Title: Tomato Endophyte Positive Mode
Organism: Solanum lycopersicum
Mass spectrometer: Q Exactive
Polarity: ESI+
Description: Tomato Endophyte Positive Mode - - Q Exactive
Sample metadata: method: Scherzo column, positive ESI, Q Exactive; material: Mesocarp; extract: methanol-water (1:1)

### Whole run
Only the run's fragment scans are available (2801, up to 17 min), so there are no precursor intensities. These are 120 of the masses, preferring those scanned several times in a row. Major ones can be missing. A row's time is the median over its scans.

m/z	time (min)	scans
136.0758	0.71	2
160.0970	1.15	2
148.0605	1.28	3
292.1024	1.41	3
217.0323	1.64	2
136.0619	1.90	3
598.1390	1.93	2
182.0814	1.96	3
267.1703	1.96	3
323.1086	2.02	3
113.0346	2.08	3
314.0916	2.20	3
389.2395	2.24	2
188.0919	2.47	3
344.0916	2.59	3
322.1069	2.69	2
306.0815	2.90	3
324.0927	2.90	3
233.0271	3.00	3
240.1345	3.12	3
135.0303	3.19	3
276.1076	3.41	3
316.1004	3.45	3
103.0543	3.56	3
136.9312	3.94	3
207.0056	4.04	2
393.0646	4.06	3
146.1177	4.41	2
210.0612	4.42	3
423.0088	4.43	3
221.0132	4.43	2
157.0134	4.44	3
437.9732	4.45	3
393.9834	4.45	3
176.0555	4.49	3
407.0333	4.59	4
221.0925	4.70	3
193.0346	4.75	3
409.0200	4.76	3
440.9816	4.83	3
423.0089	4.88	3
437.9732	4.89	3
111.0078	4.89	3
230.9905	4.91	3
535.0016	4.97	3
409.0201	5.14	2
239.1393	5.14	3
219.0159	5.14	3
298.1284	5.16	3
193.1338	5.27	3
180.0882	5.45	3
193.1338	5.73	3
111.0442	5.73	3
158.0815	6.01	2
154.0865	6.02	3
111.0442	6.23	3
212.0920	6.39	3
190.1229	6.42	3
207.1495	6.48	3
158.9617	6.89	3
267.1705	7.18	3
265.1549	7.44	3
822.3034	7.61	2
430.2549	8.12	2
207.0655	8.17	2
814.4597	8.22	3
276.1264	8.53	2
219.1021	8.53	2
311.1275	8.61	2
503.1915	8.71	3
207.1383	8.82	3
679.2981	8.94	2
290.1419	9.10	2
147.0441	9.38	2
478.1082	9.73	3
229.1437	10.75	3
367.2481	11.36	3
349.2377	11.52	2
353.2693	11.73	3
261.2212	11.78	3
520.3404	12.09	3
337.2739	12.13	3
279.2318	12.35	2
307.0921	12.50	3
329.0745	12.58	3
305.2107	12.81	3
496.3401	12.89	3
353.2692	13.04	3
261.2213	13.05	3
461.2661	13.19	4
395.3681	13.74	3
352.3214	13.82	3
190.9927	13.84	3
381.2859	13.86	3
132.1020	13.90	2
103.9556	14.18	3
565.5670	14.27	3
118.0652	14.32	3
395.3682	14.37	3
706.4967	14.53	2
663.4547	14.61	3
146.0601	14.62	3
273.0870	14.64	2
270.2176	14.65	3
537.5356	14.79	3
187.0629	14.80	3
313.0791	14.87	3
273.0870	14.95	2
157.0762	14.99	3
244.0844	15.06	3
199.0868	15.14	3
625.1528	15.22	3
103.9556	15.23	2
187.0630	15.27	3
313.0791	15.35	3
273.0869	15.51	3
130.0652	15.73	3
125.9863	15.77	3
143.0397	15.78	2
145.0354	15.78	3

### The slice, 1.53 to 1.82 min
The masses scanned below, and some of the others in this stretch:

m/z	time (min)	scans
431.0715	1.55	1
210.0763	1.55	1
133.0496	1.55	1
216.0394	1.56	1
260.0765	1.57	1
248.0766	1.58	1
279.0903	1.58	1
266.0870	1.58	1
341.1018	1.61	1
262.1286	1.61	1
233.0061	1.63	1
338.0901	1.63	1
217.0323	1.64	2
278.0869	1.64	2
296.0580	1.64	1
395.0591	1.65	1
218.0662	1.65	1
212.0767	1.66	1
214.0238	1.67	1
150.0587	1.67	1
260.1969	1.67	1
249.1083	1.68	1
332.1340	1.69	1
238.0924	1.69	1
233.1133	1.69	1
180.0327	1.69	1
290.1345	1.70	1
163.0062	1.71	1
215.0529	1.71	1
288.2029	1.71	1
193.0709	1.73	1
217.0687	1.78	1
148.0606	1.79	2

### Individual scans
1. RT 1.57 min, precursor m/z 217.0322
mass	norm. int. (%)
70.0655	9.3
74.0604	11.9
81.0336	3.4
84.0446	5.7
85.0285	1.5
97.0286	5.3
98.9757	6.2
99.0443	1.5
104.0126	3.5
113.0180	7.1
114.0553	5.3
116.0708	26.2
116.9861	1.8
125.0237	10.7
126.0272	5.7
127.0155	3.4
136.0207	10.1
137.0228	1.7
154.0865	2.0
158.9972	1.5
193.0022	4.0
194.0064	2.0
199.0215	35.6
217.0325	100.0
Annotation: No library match. Formula: undetermined. Losses from the precursor: H2O to 199.0215.

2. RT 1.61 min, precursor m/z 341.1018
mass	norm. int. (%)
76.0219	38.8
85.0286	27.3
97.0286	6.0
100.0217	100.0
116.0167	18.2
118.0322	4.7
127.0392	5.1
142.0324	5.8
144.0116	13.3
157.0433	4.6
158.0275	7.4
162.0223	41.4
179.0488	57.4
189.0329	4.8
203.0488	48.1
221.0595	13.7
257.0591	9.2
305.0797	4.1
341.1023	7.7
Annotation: Ion C11H21N2O8S+, likely [M+H]+ of C11H20N2O8S; structure open. (p = 0.78). Likely class: Carboxylic acids and derivatives.
Peak assignments: 76.0219 C2H6NS+ | 85.0286 C4H5O2+ | 97.0286 C5H5O2+ | 100.0217 C4H6NS+ | 116.0167 C4H6NOS+ | 118.0322 C4H8NOS+ | 127.0392 C6H7O3+ | 142.0324 C6H8NOS+ | 144.0116 C5H6NO2S+ | 157.0433 C6H9N2OS+ | 158.0275 C6H8NO2S+ | 162.0223 C5H8NO3S+ | 179.0488 C5H11N2O3S+ | 189.0329 C6H9N2O3S+ | 203.0488 C7H11N2O3S+ | 221.0595 C7H13N2O4S+ | 257.0591 C10H13N2O4S+ | 305.0797 C11H17N2O6S+ | 341.1023 precursor

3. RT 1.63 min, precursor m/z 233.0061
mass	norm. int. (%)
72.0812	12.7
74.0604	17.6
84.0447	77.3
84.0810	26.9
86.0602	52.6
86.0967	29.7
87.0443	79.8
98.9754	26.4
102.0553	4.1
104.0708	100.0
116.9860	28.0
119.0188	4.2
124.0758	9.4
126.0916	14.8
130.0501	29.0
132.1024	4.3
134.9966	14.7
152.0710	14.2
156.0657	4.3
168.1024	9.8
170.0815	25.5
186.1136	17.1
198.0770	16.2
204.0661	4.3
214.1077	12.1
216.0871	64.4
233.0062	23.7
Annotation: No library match. Formula: undetermined. By mass alone: 84.0447 C4H6NO+. Possible markers: 84.0447 (glutamate or glutamine fragment).

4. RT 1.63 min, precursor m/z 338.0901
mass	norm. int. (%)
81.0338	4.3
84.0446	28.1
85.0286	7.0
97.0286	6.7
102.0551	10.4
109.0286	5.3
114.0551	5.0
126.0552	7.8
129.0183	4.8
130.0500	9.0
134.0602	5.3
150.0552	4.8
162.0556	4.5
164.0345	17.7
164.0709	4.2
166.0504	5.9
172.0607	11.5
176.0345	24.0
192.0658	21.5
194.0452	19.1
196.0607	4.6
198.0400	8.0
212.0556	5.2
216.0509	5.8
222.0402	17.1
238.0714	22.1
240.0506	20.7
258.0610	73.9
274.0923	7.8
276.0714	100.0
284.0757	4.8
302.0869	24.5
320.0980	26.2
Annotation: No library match. Candidate ion formulas, none certain: C12H20NO8S+ 0.71. Assuming C12H20NO8S+: assigned ions: 302.0869 C12H16NO8+, 284.0757 C12H14NO7+, 276.0714 C10H14NO8+, 274.0923 C11H16NO7+, 258.0610 C10H12NO7+, 240.0506 C10H10NO6+, 238.0714 C11H12NO5+, 222.0402 C10H8NO5+, 216.0509 C8H10NO6+, 212.0556 C9H10NO5+, 198.0400 C8H8NO5+, 196.0607 C9H10NO4+, 194.0452 C9H8NO4+, 192.0658 C10H10NO3+, 176.0345 C9H6NO3+, 172.0607 C7H10NO4+, 166.0504 C8H8NO3+, 164.0709 C9H10NO2+, 164.0345 C8H6NO3+, 162.0556 C9H8NO2+, 150.0552 C8H8NO2+, 134.0602 C8H8NO+, 130.0500 C5H8NO3+, 129.0183 C5H5O4+, 126.0552 C6H8NO2+, 114.0551 C5H8NO2+, 109.0286 C6H5O2+, 102.0551 C4H8NO2+, 97.0286 C5H5O2+, 85.0286 C4H5O2+, 84.0446 C4H6NO+, 81.0338 C5H5O+.

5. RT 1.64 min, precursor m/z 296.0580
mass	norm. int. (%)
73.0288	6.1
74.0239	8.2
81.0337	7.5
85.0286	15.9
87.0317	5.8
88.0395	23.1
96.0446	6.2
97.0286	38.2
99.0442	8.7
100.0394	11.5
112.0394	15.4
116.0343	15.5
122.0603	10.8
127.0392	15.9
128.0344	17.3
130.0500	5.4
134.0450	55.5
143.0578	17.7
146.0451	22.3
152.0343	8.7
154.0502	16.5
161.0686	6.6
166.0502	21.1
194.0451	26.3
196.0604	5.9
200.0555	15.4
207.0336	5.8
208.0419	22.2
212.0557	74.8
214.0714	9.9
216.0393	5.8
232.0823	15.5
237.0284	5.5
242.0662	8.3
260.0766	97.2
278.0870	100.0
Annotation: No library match. Formula: undetermined. By mass alone: 154.0502 C7H8NO3+, 146.0451 C5H8NO4+, 130.0500 C5H8NO3+, 128.0344 C5H6NO3+, 127.0392 C6H7O3+, 122.0603 C7H8NO+, 116.0343 C4H6NO3+, 112.0394 C5H6NO2+, 100.0394 C4H6NO2+, 99.0442 C5H7O2+, 97.0286 C5H5O2+, 96.0446 C5H6NO+, 88.0395 C3H6NO2+, 85.0286 C4H5O2+, 81.0337 C5H5O+, 74.0239 C2H4NO2+, 73.0288 C3H5O2+.

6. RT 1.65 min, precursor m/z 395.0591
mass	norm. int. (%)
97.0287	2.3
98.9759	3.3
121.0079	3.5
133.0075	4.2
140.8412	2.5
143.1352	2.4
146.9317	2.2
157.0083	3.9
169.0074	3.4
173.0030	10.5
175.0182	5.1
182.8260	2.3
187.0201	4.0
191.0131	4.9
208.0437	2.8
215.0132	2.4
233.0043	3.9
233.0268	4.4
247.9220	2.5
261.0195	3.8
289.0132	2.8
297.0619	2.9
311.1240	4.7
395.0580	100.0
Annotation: Ion formula C15H16NaO11+; adduct and structure open. A better scan would help confirm this.

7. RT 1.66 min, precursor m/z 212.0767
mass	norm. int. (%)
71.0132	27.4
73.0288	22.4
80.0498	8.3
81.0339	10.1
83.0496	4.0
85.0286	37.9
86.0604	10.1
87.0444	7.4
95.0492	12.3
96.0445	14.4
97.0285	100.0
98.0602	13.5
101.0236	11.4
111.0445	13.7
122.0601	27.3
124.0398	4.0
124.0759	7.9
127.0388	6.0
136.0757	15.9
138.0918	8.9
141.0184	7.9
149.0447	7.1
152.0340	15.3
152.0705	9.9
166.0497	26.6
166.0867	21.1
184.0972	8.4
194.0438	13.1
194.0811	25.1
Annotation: Ion C6H14NO7+, likely [M+NH4]+ of C6H10O7; structure open. (p = 0.72).
Chance of each structure: 11% 2,3,4,5-tetrahydroxy-6-oxohexanoic acid, O=CC(O)C(O)C(O)C(O)C(=O)O as [M+NH4]+ | 6% Glucuronic acid, O=C(O)C1OC(O)C(O)C(O)C1O as [M+NH4]+ | 5% 6-(dioxiran-3-yl)oxane-2,3,4,5-tetrol, OC1OC(C2OO2)C(O)C(O)C1O as [M+NH4]+ | 3% 2-aminooxy-6-(hydroxymethyl)oxane-2,3,4,5-tetrol, NOC1(O)OC(CO)C(O)C(O)C1O as [M+H]+ | 75% other
Peak assignments: 71.0132 C3H3O2+ | 73.0288 C3H5O2+ | 81.0339 C5H5O+ | 83.0496 C5H7O+ | 85.0286 C4H5O2+ | 87.0444 C4H7O2+ | 97.0285 C5H5O2+ | 101.0236 C4H5O3+ | 141.0184 C6H5O4+ | 149.0447 C5H9O5+

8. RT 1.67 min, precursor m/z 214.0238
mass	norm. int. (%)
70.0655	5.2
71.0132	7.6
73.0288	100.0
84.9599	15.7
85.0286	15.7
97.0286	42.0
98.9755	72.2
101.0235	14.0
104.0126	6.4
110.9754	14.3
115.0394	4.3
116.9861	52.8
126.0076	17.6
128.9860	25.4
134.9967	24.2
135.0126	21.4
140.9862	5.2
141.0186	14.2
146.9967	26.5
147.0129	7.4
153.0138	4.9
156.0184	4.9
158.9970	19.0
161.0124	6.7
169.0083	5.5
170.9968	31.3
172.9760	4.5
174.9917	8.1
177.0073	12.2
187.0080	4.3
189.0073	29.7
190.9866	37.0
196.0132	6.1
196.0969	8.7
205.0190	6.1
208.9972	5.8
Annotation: Probably not a sample metabolite as such: calcium adduct ion, CaC4H11N2O4Na+. (p = 0.65)

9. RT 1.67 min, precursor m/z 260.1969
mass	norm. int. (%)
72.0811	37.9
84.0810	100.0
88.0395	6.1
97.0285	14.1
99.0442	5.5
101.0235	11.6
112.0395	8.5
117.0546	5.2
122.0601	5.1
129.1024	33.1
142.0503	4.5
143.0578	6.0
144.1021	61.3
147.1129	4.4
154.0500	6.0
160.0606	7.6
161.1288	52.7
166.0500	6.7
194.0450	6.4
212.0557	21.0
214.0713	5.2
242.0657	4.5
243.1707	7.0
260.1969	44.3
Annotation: Tentatively H-Lys-Leu-OH, CC(C)CC(NC(=O)C(N)CCCCN)C(=O)O or a related isomer (C12H25N3O3, [M+H]+). (p = 0.57). Likely class: Carboxylic acids and derivatives.
Peak assignments: 72.0811 C4H10N+ | 84.0810 C5H10N+ | 88.0395 C3H6NO2+ | 97.0285 C5H5O2+ | 99.0442 C5H7O2+ | 101.0235 C4H5O3+ | 112.0395 C5H6NO2+ | 117.0546 C5H9O3+ | 122.0601 C7H8NO+ | 129.1024 C6H13N2O+ | 142.0503 C6H8NO3+ | 144.1021 C7H14NO2+ | 147.1129 C6H15N2O2+ | 161.1288 C7H17N2O2+ | 243.1707 C12H23N2O3+ | 260.1969 precursor

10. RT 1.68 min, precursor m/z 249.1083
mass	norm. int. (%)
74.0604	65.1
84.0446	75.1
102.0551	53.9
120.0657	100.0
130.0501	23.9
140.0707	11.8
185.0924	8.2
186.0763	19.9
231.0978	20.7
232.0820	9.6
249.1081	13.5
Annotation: Likely gamma-glutamylthreonine, CC(O)C(NC(=O)CCC(N)C(=O)O)C(=O)O (C9H16N2O6, [M+H]+). (p = 0.77). Likely class: Carboxylic acids and derivatives.
Chance of each structure for C9H16N2O6 [M+H]+: 77% gamma-glutamylthreonine, CC(O)C(NC(=O)CCC(N)C(=O)O)C(=O)O | 23% other
Peak assignments: 74.0604 C3H8NO+ | 84.0446 C4H6NO+ | 102.0551 C4H8NO2+ from *CCC(N)C(=O)O | 120.0657 C4H10NO3+ from *NC(C(=O)O)C(C)O | 130.0501 C5H8NO3+ from *C(=O)CCC(N)C(=O)O | 140.0707 C7H10NO2+ | 185.0924 C8H13N2O3+ | 186.0763 C8H12NO4+ | 231.0978 C9H15N2O5+ | 232.0820 C9H14NO6+ | 249.1081 precursor

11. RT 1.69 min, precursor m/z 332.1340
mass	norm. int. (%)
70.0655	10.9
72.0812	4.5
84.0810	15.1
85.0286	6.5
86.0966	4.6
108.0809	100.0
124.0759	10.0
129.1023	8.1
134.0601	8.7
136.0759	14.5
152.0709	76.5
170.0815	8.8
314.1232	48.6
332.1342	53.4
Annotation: Tentatively Pyridoxine + O-Hex, Cc1ncc(COC2OC(CO)C(O)C(O)C2O)c(CO)c1O or a related isomer (C14H21NO8, [M+H]+). (p = 0.67). Likely class: Pyridines and derivatives.
Chance of each structure for C14H21NO8 [M+H]+: 24% Pyridoxine + O-Hex, Cc1ncc(COC2OC(CO)C(O)C(O)C2O)c(CO)c1O | 6% Cc1ncc(COCC2OC(O)C(O)C(O)C2O)c(CO)c1O | 4% Cc1ncc(COC2(CO)OC(CO)C(O)C2O)c(CO)c1O | 66% other
Peak assignments: 70.0655 C4H8N+ | 72.0812 C4H10N+ | 84.0810 C5H10N+ | 85.0286 C4H5O2+ | 86.0966 C5H12N+ | 108.0809 C7H10N+ | 124.0759 C7H10NO+ | 134.0601 C8H8NO+ | 136.0759 C8H10NO+ | 152.0709 C8H10NO2+ | 170.0815 C8H12NO3+ | 314.1232 C14H20NO7+ | 332.1342 precursor

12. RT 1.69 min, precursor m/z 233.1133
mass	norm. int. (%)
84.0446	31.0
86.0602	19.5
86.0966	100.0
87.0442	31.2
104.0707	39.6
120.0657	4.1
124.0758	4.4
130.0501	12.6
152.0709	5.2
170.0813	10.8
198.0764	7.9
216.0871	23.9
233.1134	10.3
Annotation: Tentatively gamma-Glutamyl-GABA, NC(CCC(=O)NCCCC(=O)O)C(=O)O (C9H16N2O5, [M+H]+). (p = 0.67). Likely class: Carboxylic acids and derivatives.
Chance of each structure for C9H16N2O5 [M+H]+: 67% gamma-Glutamyl-GABA, NC(CCC(=O)NCCCC(=O)O)C(=O)O | 33% other
Peak assignments: 84.0446 C4H6NO+ | 86.0602 C4H8NO+ | 86.0966 C5H12N+ | 87.0442 C4H7O2+ | 104.0707 C4H10NO2+ | 120.0657 C4H10NO3+ | 124.0758 C7H10NO+ | 130.0501 C5H8NO3+ | 152.0709 C8H10NO2+ | 170.0813 C8H12NO3+ | 198.0764 C9H12NO4+ | 216.0871 C9H14NO5+ | 233.1134 precursor

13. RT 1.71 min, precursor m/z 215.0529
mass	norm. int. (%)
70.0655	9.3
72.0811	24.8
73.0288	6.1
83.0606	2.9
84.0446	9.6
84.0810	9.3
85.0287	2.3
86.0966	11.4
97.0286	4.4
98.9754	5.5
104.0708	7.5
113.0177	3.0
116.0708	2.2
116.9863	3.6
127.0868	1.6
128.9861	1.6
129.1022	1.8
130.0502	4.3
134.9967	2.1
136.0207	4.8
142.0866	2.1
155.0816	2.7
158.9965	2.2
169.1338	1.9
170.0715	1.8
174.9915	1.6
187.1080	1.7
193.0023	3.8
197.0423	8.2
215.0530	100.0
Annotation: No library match. Candidate ion formulas, none certain: C5H15N2O3S2+ 0.38. Losses from the precursor: H2O to 197.0423. By mass alone: 170.0715 C10H8N3+, 85.0287 C4H5O2+, 84.0446 C4H6NO+, 83.0606 C4H7N2+, 73.0288 C3H5O2+. Possible markers: 84.0446 (glutamate or glutamine fragment).

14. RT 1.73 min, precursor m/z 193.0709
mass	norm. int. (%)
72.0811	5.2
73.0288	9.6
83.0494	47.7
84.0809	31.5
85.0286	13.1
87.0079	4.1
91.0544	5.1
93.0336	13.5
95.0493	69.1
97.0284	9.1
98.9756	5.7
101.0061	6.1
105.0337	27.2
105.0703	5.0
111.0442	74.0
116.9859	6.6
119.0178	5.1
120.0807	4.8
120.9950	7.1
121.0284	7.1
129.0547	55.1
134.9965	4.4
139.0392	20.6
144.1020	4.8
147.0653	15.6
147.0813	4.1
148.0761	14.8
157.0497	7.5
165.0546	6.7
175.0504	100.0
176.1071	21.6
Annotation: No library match. Formula: undetermined. Losses from the precursor: CH2O2 to 147.0653, 3 H2O to 139.0392, CH2O2 + H2O to 129.0547. By mass alone: 129.0547 C6H9O3+, 85.0286 C4H5O2+, 83.0494 C5H7O+, 73.0288 C3H5O2+, 72.0811 C4H10N+.

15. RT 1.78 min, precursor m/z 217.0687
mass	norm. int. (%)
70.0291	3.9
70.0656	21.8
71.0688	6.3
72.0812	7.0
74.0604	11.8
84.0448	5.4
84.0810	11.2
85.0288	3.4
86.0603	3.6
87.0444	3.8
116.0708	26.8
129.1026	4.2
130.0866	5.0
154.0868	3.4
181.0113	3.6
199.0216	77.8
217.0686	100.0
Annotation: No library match. Formula: undetermined. By mass alone: 84.0448 C4H6NO+, 74.0604 C3H8NO+, 70.0656 C4H8N+, 70.0291 C3H4NO+. Possible markers: 70.0656 (proline immonium).

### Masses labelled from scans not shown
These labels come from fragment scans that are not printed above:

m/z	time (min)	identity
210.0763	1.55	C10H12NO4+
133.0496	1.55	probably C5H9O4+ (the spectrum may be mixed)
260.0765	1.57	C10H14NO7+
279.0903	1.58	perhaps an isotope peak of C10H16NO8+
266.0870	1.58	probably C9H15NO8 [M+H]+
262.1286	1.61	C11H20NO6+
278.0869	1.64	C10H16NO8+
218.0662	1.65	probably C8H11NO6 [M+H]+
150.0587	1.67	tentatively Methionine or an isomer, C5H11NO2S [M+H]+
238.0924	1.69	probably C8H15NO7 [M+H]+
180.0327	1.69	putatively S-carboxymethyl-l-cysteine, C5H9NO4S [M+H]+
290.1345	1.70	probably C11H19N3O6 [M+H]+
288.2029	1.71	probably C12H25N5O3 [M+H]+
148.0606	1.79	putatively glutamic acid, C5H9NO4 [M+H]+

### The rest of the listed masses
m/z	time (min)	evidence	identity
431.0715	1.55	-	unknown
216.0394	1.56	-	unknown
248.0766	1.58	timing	probably [M+H-H2O]+ of the molecule that gives 266.0870 (C9H15NO8)
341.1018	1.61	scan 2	probably C11H20N2O8S [M+H]+
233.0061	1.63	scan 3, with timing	probably [M+K]+ of the molecule that gives 212.0767 (C6H10O7)
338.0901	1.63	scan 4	unknown
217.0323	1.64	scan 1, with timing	probably [M+Na]+ of the molecule that gives 212.0767 (C6H10O7)
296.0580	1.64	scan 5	unknown
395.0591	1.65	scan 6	probably C15H16NaO11+
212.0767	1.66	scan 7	probably C6H10O7 [M+NH4]+
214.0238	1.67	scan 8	probably a calcium adduct ion
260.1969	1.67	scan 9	tentatively H-Lys-Leu-OH or an isomer, C12H25N3O3 [M+H]+
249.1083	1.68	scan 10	likely gamma-glutamylthreonine, C9H16N2O6 [M+H]+
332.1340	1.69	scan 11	tentatively Pyridoxine + O-Hex or an isomer, C14H21NO8 [M+H]+
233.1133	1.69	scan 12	tentatively gamma-Glutamyl-GABA, C9H16N2O5 [M+H]+
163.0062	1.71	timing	probably [M+H-NH3]+ of the molecule that gives 180.0327 (putatively S-carboxymethyl-l-cysteine)
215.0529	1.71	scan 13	unknown
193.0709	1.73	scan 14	unknown
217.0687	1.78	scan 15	unknown

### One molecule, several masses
- At 1.58 min, 2 masses probably come from one molecule, C9H15NO8: 266.0870 [M+H]+ and 248.0766 [M+H-H2O]+.
- At 1.66 min, 3 masses probably come from one molecule, C6H10O7: 212.0767 [M+NH4]+, 217.0323 [M+Na]+ and 233.0061 [M+K]+.
- At 1.69 min, 2 masses probably come from one molecule, putatively S-carboxymethyl-l-cysteine (C5H9NO4S): 180.0327 [M+H]+ and 163.0062 [M+H-NH3]+.